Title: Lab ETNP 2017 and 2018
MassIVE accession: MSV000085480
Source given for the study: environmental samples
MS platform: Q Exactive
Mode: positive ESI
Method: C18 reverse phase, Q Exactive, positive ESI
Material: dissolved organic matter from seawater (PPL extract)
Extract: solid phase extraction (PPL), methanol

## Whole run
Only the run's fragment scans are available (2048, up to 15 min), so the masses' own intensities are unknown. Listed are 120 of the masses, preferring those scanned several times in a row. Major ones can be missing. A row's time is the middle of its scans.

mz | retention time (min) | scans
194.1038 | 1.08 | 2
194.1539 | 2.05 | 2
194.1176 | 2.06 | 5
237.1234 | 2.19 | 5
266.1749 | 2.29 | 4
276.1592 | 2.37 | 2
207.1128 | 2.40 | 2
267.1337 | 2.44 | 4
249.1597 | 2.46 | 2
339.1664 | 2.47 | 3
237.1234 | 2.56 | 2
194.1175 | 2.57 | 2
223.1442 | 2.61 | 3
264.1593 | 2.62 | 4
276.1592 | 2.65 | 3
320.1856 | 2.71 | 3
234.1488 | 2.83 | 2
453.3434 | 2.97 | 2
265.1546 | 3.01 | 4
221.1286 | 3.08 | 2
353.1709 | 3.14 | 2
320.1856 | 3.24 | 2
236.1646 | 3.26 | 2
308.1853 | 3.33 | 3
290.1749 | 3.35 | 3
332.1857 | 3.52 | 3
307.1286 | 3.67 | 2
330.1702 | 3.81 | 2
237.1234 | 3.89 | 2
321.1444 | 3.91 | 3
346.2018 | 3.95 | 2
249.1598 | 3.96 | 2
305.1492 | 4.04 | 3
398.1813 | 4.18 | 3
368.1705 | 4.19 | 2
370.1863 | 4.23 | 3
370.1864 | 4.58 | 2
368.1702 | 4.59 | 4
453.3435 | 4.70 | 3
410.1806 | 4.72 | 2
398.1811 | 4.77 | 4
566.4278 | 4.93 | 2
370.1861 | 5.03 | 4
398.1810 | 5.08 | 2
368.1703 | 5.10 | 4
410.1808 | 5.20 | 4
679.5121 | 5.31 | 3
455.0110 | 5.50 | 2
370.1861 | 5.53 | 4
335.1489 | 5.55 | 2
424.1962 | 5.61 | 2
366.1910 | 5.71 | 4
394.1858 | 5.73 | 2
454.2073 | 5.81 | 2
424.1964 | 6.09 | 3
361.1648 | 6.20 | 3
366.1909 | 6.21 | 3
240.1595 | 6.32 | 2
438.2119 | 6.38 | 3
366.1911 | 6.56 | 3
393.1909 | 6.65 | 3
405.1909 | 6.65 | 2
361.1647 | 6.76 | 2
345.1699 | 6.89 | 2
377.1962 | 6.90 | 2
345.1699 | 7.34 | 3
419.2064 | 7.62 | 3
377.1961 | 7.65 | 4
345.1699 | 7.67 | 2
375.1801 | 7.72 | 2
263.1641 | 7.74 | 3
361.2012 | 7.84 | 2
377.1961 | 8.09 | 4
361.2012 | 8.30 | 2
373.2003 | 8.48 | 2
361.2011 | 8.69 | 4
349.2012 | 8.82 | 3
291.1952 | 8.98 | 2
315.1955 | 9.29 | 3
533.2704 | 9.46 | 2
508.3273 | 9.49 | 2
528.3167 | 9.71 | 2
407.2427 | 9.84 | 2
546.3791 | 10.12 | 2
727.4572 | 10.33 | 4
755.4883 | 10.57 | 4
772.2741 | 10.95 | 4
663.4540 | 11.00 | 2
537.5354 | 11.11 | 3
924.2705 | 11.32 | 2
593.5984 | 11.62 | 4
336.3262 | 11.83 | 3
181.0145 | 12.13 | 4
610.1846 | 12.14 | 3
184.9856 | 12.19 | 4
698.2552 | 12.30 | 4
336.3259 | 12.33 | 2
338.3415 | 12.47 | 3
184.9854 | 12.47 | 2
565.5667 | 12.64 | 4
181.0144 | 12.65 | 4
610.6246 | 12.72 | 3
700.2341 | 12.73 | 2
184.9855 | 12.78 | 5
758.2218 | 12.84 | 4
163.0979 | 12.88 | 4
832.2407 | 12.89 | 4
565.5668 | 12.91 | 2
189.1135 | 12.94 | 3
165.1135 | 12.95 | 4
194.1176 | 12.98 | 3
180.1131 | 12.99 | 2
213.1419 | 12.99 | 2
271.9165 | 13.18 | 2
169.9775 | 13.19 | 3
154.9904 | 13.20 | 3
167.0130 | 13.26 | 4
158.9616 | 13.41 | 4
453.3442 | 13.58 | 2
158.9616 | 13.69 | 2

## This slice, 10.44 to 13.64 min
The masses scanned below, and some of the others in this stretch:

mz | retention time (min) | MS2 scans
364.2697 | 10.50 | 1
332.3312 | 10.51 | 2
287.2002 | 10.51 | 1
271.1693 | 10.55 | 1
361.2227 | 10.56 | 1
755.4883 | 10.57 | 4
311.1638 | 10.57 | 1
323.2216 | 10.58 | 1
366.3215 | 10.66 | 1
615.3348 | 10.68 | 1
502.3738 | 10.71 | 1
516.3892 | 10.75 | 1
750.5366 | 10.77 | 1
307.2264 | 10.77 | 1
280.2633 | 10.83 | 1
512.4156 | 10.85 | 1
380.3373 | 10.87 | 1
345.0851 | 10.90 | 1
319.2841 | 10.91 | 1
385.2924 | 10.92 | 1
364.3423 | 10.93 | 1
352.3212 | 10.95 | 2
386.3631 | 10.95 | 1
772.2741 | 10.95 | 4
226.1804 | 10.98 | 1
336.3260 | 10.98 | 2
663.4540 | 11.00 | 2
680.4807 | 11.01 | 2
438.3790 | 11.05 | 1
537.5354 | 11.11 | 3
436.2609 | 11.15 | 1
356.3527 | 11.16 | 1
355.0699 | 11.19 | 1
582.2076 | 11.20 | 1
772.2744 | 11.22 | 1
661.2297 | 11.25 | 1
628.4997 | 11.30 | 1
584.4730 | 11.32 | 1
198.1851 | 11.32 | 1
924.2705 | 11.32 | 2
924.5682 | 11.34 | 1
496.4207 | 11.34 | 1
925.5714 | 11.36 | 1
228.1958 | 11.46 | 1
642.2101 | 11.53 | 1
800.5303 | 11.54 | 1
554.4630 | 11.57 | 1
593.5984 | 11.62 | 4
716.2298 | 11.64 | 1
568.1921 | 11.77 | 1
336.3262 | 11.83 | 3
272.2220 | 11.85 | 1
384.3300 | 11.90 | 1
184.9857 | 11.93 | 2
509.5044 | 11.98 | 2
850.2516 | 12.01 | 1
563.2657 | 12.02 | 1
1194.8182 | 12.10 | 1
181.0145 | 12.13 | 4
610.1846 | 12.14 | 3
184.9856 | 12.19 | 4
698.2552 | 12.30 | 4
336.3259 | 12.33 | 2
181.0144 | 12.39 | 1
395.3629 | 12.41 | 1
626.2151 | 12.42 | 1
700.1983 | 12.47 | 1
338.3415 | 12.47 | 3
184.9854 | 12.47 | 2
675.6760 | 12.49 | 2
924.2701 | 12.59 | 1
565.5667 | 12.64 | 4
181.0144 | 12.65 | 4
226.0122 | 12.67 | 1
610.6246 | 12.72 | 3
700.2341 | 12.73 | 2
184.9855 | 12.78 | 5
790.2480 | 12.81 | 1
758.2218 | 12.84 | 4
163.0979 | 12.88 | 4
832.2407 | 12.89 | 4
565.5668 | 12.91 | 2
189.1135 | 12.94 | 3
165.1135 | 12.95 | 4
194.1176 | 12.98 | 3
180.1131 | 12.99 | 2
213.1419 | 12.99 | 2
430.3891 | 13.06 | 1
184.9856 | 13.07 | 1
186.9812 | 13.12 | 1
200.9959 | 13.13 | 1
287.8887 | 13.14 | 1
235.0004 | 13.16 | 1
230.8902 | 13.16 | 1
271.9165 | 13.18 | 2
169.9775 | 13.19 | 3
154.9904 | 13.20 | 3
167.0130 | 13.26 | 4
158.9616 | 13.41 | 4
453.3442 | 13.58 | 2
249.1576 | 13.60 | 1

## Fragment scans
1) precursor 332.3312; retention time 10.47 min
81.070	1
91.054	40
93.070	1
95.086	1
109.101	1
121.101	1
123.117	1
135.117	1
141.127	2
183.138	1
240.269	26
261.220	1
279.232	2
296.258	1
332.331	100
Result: Composition C23H42N+; not identified further. Confidence 1.00.
Peak assignments:
  m/z 332.331 C23H42N+ precursor
  m/z 240.269 C16H34N+ loss of C7H8
  m/z 91.054 C7H7+

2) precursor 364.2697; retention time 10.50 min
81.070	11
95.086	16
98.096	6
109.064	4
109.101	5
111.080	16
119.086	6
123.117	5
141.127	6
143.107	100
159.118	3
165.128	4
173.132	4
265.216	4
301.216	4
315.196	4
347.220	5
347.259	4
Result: C18H38NO6+; most likely C18H34O6 as [M+NH4]+. No structure assigned. Confidence 0.91.
Peak assignments:
  m/z 265.216 C17H29O2+
  m/z 173.132 C13H17+
  m/z 165.128 C11H17O+
  m/z 143.107 C8H15O2+
  m/z 141.127 C9H17O+
  m/z 123.117 C9H15+
  m/z 119.086 C9H11+
  m/z 111.080 C7H11O+
  m/z 109.101 C8H13+
  m/z 95.086 C7H11+
  m/z 81.070 C6H9+

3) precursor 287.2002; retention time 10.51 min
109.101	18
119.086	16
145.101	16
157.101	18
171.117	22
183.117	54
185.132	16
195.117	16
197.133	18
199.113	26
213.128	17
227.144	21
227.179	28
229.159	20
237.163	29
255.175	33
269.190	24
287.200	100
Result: Composition C19H27O2+; not identified further. Confidence 1.00.
Peak assignments:
  m/z 287.200 C19H27O2+ precursor
  m/z 269.190 C19H25O+ loss of H2O
  m/z 255.175 C18H23O+ loss of CH4O
  m/z 237.163 C18H21+
  m/z 229.159 C16H21O+ loss of C3H6O
  m/z 227.179 C17H23+ loss of C2H4O2
  m/z 227.144 C16H19O+ loss of C3H8O
  m/z 213.128 C15H17O+ loss of C4H10O
  m/z 199.113 C14H15O+ loss of C5H12O
  m/z 197.133 C15H17+ loss of C4H10O2
  m/z 185.132 C14H17+ loss of C5H10O2
  m/z 183.117 C14H15+ loss of C5H12O2
  m/z 171.117 C13H15+ loss of C6H12O2
  m/z 157.101 C12H13+ loss of C7H14O2
  m/z 145.101 C11H13+ loss of C8H14O2
  m/z 119.086 C9H11+ loss of C10H16O2
  m/z 109.101 C8H13+ loss of C11H14O2

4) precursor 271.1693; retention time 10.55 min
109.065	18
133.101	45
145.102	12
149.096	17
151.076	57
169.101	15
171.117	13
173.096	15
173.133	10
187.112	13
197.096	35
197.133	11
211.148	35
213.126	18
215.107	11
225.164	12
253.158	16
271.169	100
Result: Composition C18H23O2+; not identified further. Confidence 0.99.
Peak assignments:
  m/z 271.169 C18H23O2+ precursor
  m/z 253.158 C18H21O+ loss of H2O
  m/z 225.164 C17H21+ loss of CH2O2
  m/z 215.107 C14H15O2+ loss of C4H8
  m/z 211.148 C16H19+ loss of C2H4O2
  m/z 197.133 C15H17+ loss of C3H6O2
  m/z 197.096 C14H13O+ loss of C4H10O
  m/z 187.112 C13H15O+ loss of C5H8O
  m/z 173.133 C13H17+ loss of C5H6O2
  m/z 173.096 C12H13O+ loss of C6H10O
  m/z 171.117 C13H15+ loss of C5H8O2
  m/z 169.101 C13H13+ loss of C5H10O2
  m/z 151.076 C9H11O2+ loss of C9H12
  m/z 149.096 C10H13O+ loss of C8H10O
  m/z 145.102 C11H13+ loss of C7H10O2
  m/z 133.101 C10H13+ loss of C8H10O2
  m/z 109.065 C7H9O+ loss of C11H14O

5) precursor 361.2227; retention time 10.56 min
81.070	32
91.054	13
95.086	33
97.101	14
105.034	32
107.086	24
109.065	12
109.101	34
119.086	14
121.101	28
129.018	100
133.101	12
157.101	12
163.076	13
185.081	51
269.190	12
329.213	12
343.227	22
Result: C18H33O7+; most likely C18H32O7 as [M+H]+. No structure assigned. Confidence 0.91.
Peak assignments:
  m/z 185.081 C9H13O4+ loss of C9H20O3
  m/z 163.076 C10H11O2+
  m/z 157.101 C12H13+
  m/z 133.101 C10H13+
  m/z 129.018 C5H5O4+
  m/z 121.101 C9H13+
  m/z 119.086 C9H11+
  m/z 109.101 C8H13+
  m/z 109.065 C7H9O+
  m/z 107.086 C8H11+
  m/z 105.034 C7H5O+
  m/z 97.101 C7H13+
  m/z 95.086 C7H11+
  m/z 91.054 C7H7+
  m/z 81.070 C6H9+

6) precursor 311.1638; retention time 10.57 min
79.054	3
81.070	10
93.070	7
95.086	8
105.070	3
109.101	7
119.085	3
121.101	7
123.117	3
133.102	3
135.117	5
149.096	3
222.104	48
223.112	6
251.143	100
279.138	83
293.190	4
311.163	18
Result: Composition C20H23O3+; not identified further. Confidence 0.99.
Peak assignments:
  m/z 311.163 C20H23O3+ precursor
  m/z 279.138 C19H19O2+ loss of CH4O
  m/z 251.143 C18H19O+ loss of C2H4O2
  m/z 223.112 C16H15O+ loss of C4H8O2
  m/z 222.104 C16H14O+•
  m/z 135.117 C10H15+ loss of C10H8O3
  m/z 121.101 C9H13+ loss of C11H10O3
  m/z 109.101 C8H13+
  m/z 95.086 C7H11+
  m/z 93.070 C7H9+
  m/z 81.070 C6H9+

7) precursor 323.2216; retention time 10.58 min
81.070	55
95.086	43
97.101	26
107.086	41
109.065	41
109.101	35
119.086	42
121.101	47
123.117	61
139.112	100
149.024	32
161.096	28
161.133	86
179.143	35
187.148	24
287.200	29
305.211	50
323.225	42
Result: Composition C19H31O4+; not identified further. Confidence 1.00.
Peak assignments:
  m/z 323.225 C19H31O4+ precursor
  m/z 305.211 C19H29O3+ loss of H2O
  m/z 287.200 C19H27O2+ loss of 2 H2O
  m/z 187.148 C14H19+ loss of C5H12O4
  m/z 179.143 C12H19O+ loss of C7H12O3
  m/z 161.133 C12H17+ loss of C7H14O4
  m/z 161.096 C11H13O+ loss of C8H18O3
  m/z 149.024 C8H5O3+
  m/z 139.112 C9H15O+ loss of C10H16O3
  m/z 123.117 C9H15+
  m/z 121.101 C9H13+
  m/z 119.086 C9H11+
  m/z 109.101 C8H13+
  m/z 109.065 C7H9O+
  m/z 107.086 C8H11+
  m/z 97.101 C7H13+
  m/z 95.086 C7H11+
  m/z 81.070 C6H9+

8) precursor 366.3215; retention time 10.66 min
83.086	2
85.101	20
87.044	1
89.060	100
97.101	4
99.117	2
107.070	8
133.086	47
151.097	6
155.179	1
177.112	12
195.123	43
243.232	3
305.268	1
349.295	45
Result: C19H44NO5+; most likely C19H40O5 as [M+NH4]+. No structure assigned. Confidence 0.99.
Peak assignments:
  m/z 349.295 C19H41O5+ loss of NH3
  m/z 195.123 C8H19O5+ loss of C11H25N
  m/z 151.097 C6H15O4+
  m/z 107.070 C4H11O3+
  m/z 85.101 C6H13+
Chance of each structure for C19H40O5 [M+NH4]+:
  49% 2-[2-[2-(2-undecoxyethoxy)ethoxy]ethoxy]ethanol, CCCCCCCCCCCOCCOCCOCCOCCO
  51% not listed

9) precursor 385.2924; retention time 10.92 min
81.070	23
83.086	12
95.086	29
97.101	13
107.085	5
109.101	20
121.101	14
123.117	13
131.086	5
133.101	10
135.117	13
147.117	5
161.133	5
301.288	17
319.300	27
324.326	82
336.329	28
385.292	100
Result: Composition C20H42NaO5+; not identified further. Another ion of the same compound would help confirm this.

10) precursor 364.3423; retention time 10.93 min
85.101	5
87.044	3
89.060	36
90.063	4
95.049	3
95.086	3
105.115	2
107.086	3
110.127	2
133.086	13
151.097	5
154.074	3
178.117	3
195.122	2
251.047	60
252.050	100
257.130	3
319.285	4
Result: Tentative composition C20H46NO4+. Much of the strong signal is not assigned to this ion.

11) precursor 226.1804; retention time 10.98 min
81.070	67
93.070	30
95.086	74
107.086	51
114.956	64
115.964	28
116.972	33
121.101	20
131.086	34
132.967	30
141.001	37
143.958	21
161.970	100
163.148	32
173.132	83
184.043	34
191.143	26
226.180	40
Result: C13H24NO2+; most likely C13H23NO2 as [M+H]+. No structure assigned. Confidence 0.74.
Peak assignments:
  m/z 226.180 C13H24NO2+ precursor
  m/z 191.143 C13H19O+ loss of H2O + NH3
  m/z 173.132 C13H17+ loss of 2 H2O + NH3
  m/z 163.148 C12H19+ loss of CH5NO2
  m/z 131.086 C10H11+
  m/z 121.101 C9H13+ loss of C4H11NO2
  m/z 107.086 C8H11+ loss of C5H13NO2
  m/z 95.086 C7H11+ loss of C6H13NO2
  m/z 93.070 C7H9+ loss of C6H15NO2
  m/z 81.070 C6H9+ loss of C7H15NO2

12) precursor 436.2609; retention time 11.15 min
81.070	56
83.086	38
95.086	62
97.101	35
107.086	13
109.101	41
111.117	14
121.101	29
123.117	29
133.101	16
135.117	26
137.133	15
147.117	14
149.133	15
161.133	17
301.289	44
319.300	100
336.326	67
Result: Fragments with one fitting formula: 161.133 C12H17+, 147.117 C11H15+, 137.133 C10H17+, 135.117 C10H15+, 133.101 C10H13+, 123.117 C9H15+, 121.101 C9H13+, 111.117 C8H15+, 109.101 C8H13+, 107.086 C8H11+, 97.101 C7H13+, 95.086 C7H11+, 83.086 C6H11+, 81.070 C6H9+.

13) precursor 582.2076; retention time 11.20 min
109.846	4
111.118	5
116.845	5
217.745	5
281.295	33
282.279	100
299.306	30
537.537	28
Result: Reads as siloxane background ion. This scan alone may not settle the call. Confidence 0.93.

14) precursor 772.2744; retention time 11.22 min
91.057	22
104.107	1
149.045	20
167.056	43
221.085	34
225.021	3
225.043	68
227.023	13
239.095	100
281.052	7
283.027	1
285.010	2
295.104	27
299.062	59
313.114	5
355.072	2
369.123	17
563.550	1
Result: Reads as siloxane background ion. Confidence 0.95.

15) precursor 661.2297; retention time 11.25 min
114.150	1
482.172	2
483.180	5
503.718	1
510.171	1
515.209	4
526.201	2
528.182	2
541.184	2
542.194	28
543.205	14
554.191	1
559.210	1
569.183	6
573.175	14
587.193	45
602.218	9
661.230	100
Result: Tentative composition C37H33N4O8+. Confidence 0.62.
Peak assignments:
  m/z 661.230 C37H33N4O8+ precursor
  m/z 587.193 C34H27N4O6+ loss of C3H6O2
  m/z 573.175 C33H25N4O6+ loss of C4H8O2
  m/z 569.183 C34H25N4O5+ loss of C3H8O3
  m/z 526.201 C35H28NO4+ loss of C2H5N3O4
  m/z 515.209 C32H27N4O3+ loss of C5H6O5
  m/z 483.180 C30H27O6+ loss of C7H6N4O2

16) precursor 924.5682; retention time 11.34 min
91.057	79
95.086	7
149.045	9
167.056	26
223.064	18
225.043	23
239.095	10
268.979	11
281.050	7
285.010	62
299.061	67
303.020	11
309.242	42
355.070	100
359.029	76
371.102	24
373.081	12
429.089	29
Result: Reads as siloxane background ion. Confidence 0.95.

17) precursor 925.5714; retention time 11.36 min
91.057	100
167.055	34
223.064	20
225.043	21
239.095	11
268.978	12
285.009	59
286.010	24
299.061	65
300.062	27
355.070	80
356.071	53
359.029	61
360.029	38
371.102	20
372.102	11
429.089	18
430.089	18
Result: Reads as siloxane background ion. Confidence 0.95.

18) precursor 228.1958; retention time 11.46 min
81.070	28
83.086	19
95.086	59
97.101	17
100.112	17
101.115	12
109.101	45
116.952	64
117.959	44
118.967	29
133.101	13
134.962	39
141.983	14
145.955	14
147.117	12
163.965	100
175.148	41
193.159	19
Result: Composition C13H26NO2+; not identified further. Much of the strong signal is not assigned to this ion.

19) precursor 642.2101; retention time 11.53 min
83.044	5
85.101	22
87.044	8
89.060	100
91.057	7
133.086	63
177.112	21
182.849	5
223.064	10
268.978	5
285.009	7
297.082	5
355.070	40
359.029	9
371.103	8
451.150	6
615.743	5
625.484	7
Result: Reads as siloxane background ion. This scan alone may not settle the call. Confidence 0.93.

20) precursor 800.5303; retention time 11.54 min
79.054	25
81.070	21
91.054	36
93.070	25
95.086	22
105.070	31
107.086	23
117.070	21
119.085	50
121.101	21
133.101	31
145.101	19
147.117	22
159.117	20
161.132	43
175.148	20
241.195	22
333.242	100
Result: Fragments with one fitting formula: 161.132 C12H17+, 159.117 C12H15+, 147.117 C11H15+, 145.101 C11H13+, 133.101 C10H13+, 121.101 C9H13+, 119.085 C9H11+, 117.070 C9H9+, 107.086 C8H11+, 105.070 C8H9+, 95.086 C7H11+, 93.070 C7H9+, 91.054 C7H7+, 81.070 C6H9+, 79.054 C6H7+. Often a marker: 91.054 (benzyl or tropylium); isomers are possible.

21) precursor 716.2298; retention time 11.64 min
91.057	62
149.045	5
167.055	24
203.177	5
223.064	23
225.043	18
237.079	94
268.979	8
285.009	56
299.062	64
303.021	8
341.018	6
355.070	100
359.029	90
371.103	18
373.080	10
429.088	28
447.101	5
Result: Reads as siloxane background ion. Confidence 0.95.

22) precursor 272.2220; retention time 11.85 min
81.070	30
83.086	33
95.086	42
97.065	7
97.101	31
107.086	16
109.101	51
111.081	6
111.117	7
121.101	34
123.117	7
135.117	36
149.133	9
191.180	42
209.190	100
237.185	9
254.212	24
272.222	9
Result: Composition C15H30NO3+; not identified further. Confidence 1.00.
Peak assignments:
  m/z 272.222 C15H30NO3+ precursor
  m/z 254.212 C15H28NO2+ loss of H2O
  m/z 237.185 C15H25O2+ loss of H2O + NH3
  m/z 209.190 C14H25O+ loss of CH5NO2
  m/z 191.180 C14H23+
  m/z 149.133 C11H17+
  m/z 135.117 C10H15+
  m/z 123.117 C9H15+ loss of C6H15NO3
  m/z 121.101 C9H13+
  m/z 111.117 C8H15+ loss of C7H15NO3
  m/z 111.081 C7H11O+ loss of C8H19NO2
  m/z 109.101 C8H13+ loss of C7H17NO3
  m/z 107.086 C8H11+
  m/z 97.101 C7H13+ loss of C8H17NO3
  m/z 97.065 C6H9O+ loss of C9H21NO2
  m/z 95.086 C7H11+ loss of C8H19NO3
  m/z 83.086 C6H11+ loss of C9H19NO3
  m/z 81.070 C6H9+ loss of C9H21NO3

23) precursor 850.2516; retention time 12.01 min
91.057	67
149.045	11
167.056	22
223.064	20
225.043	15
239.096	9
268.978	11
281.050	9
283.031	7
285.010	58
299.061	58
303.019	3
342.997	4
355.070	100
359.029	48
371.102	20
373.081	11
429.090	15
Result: Reads as siloxane background ion. Confidence 0.95.

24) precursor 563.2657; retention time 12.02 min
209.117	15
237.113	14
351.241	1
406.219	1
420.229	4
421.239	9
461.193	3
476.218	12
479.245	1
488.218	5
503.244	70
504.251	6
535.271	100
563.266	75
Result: Tentative composition C34H35N4O4+. Confidence 0.82. Class: Tetrapyrroles and derivatives.
Peak assignments:
  m/z 563.266 C34H35N4O4+ precursor
  m/z 535.271 C33H35N4O3+ loss of CO
  m/z 503.244 C32H31N4O2+ loss of C2H4O2
  m/z 421.239 C28H29N4+ loss of C6H6O4
  m/z 209.117 C12H17O3+
Chance of each structure for C34H34N4O4 [M+H]+:
  20% C=CC1=C(C)c2cc3[nH]c(cc4nc(cc5[nH]c(cc1n2)c(C)c5CCC(=O)O)C(CCOC=O)=C4C)c(C)c3C=C
  80% not listed

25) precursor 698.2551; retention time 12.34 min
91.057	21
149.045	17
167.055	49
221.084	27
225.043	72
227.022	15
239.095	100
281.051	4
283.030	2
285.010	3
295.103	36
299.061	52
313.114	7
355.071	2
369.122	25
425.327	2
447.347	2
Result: Reads as siloxane background ion. Confidence 0.95.

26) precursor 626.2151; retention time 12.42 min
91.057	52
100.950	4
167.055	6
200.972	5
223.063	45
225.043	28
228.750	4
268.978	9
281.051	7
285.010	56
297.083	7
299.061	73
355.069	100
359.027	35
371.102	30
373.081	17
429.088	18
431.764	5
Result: Reads as siloxane background ion. Confidence 0.95.

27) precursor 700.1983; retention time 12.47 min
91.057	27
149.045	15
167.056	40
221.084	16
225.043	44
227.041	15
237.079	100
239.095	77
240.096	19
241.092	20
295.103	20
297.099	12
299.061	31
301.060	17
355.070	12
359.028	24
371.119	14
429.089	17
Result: Reads as siloxane background ion. Confidence 0.95.

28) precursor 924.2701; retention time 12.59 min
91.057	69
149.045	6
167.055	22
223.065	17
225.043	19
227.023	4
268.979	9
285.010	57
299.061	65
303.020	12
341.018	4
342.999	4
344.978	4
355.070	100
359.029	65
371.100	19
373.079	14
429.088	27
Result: Reads as siloxane background ion. Confidence 0.95.

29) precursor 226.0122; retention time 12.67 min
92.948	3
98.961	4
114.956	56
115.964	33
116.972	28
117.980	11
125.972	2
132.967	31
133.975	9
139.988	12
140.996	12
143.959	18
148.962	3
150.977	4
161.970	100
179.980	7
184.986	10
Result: Reads as inorganic or metal-containing ion. Confidence 0.80.

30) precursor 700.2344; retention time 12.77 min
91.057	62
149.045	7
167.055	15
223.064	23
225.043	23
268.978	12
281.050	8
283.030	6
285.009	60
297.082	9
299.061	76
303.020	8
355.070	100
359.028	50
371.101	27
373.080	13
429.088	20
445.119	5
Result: Reads as siloxane background ion. Confidence 0.95.

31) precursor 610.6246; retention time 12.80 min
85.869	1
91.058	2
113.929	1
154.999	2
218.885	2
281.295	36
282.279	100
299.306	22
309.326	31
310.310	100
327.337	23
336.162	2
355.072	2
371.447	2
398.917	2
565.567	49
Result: Losses from the precursor: C2H7N to 565.567. Formula candidates: C38H80N3O2+, score 0.84. The first would be C38H79N3O2 as [M+H]+. Assuming C38H80N3O2+: fragments: 565.567 C36H73N2O2+, 327.337 C20H43N2O+, 310.310 C20H40NO+, 309.326 C20H41N2+, 299.306 C18H39N2O+, 282.279 C18H36NO+, 281.295 C18H37N2+.

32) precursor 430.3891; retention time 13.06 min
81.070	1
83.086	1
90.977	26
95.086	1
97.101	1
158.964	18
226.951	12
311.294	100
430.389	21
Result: Formula candidates: C25H52NO4+, score 0.36.

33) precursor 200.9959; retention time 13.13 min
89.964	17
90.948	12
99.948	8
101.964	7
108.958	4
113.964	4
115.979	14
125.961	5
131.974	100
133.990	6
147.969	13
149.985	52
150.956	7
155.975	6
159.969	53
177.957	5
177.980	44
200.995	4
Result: Reads as inorganic or metal-containing ion. Confidence 0.80.

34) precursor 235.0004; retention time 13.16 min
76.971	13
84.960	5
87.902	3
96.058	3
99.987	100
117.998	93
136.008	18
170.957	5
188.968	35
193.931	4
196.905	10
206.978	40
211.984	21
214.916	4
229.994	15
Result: Reads as inorganic or metal-containing ion. Confidence 0.80.

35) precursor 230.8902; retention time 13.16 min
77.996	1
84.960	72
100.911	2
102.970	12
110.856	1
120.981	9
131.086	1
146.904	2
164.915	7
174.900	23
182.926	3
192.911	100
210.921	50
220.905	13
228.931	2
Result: Reads as inorganic or metal-containing ion. Confidence 0.80.

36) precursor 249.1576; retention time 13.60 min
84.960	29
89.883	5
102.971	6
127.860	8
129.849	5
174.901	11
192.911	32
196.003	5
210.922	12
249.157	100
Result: Composition C12H22N2NaO2+; not identified further. Another ion of the same compound would help confirm this.

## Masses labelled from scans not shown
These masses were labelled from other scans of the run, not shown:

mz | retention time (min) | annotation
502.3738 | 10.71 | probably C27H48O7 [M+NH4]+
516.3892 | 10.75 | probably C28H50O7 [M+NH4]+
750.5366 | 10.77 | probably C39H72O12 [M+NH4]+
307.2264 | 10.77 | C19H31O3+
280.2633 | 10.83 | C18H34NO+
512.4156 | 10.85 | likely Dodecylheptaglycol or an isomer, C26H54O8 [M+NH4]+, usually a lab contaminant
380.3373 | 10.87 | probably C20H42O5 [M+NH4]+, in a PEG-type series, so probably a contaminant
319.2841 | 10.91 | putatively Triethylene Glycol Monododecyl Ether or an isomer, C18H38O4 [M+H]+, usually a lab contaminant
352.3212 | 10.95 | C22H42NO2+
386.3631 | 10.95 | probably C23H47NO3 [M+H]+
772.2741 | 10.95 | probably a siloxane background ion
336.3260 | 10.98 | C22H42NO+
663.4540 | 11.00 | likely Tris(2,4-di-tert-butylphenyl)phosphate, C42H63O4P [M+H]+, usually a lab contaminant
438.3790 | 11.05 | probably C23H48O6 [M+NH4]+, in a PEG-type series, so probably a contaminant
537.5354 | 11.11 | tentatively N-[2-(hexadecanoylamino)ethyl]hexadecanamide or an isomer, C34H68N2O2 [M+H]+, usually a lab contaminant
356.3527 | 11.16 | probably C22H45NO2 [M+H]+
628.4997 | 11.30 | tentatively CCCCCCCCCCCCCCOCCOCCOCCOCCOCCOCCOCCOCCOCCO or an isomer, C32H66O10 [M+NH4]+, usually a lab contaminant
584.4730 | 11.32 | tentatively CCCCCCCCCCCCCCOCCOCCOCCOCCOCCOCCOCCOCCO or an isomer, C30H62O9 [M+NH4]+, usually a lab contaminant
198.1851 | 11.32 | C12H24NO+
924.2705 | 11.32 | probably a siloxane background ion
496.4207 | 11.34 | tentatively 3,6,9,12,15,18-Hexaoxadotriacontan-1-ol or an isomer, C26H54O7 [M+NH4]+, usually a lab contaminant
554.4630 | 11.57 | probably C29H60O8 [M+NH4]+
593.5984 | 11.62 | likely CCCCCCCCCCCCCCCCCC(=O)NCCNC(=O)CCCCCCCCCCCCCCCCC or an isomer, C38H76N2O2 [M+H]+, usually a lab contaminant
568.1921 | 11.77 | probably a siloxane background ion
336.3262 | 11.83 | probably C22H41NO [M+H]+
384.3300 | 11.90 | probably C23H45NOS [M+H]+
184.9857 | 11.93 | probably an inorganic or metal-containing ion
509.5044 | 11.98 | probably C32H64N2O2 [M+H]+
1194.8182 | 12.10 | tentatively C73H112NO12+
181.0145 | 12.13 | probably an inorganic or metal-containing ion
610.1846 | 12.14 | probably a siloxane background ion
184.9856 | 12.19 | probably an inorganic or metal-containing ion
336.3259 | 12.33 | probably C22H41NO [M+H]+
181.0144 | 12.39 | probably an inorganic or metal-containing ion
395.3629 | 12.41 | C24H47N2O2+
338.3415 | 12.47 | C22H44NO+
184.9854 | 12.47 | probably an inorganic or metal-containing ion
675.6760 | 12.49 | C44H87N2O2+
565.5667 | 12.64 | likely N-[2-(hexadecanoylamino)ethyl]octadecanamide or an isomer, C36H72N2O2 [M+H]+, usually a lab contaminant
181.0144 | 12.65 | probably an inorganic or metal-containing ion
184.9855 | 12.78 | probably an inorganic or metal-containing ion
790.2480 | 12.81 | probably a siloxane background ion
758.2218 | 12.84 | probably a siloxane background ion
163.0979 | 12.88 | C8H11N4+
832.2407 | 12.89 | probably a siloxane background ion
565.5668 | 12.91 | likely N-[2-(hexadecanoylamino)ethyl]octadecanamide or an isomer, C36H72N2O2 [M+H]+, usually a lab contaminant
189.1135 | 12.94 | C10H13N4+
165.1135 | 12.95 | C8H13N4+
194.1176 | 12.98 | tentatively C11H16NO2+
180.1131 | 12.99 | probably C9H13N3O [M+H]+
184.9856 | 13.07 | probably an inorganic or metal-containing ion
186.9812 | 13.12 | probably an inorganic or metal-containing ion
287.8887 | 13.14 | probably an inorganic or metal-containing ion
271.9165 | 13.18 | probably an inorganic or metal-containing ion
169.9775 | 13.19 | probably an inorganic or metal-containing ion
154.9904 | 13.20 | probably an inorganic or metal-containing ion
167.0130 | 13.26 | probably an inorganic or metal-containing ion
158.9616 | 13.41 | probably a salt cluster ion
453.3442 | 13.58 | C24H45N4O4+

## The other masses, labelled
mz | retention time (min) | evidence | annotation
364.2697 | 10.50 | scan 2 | probably C18H34O6 [M+NH4]+
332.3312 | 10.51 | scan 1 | C23H42N+
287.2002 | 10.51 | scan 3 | C19H27O2+
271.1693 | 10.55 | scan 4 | C18H23O2+
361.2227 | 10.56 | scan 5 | probably C18H32O7 [M+H]+
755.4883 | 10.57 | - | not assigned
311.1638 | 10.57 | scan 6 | C20H23O3+
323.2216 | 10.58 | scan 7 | C19H31O4+
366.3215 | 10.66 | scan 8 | probably C19H40O5 [M+NH4]+
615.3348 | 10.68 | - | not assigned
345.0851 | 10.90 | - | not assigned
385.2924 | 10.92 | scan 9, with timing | probably [M+Na]+ of the molecule that gives 380.3373 (C20H42O5), in a PEG-type series, so probably a contaminant
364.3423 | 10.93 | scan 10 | tentatively C20H46NO4+ (the spectrum may be mixed)
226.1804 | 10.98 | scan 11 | probably C13H23NO2 [M+H]+
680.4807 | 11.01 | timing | probably [M+NH4]+ of the molecule that gives 663.4540 (likely Tris(2,4-di-tert-butylphenyl)phosphate), usually a lab contaminant
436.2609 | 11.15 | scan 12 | not assigned
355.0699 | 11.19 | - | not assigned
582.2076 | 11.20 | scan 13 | probably a siloxane background ion
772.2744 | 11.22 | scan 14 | probably a siloxane background ion
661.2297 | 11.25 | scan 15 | tentatively C37H33N4O8+
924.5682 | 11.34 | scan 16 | probably a siloxane background ion
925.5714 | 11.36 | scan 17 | probably a siloxane background ion
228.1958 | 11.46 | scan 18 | probably C13H26NO2+ (the spectrum may be mixed)
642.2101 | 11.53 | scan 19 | probably a siloxane background ion
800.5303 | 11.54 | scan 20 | not assigned
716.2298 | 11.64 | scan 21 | probably a siloxane background ion
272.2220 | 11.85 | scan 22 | C15H30NO3+
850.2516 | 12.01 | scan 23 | probably a siloxane background ion
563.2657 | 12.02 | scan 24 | tentatively C34H35N4O4+
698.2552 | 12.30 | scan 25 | probably a siloxane background ion
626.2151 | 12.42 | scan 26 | probably a siloxane background ion
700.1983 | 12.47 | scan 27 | probably a siloxane background ion
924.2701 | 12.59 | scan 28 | probably a siloxane background ion
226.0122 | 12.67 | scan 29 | probably an inorganic or metal-containing ion
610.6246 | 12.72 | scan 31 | not assigned
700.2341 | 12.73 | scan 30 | probably a siloxane background ion
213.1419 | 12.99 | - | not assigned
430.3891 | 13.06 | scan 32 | not assigned
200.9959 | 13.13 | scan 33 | probably an inorganic or metal-containing ion
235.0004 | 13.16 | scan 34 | probably an inorganic or metal-containing ion
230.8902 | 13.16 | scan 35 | probably an inorganic or metal-containing ion
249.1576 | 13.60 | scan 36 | probably C12H22N2NaO2+

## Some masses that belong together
- At 10.87 min, 2 masses probably come from one molecule, C20H42O5, in a PEG-type series, so probably a contaminant: 380.3373 [M+NH4]+ and 385.2924 [M+Na]+.
- At 11.00 min, 2 masses probably come from one molecule, likely Tris(2,4-di-tert-butylphenyl)phosphate (C42H63O4P), usually a lab contaminant: 663.4540 [M+H]+ and 680.4807 [M+NH4]+.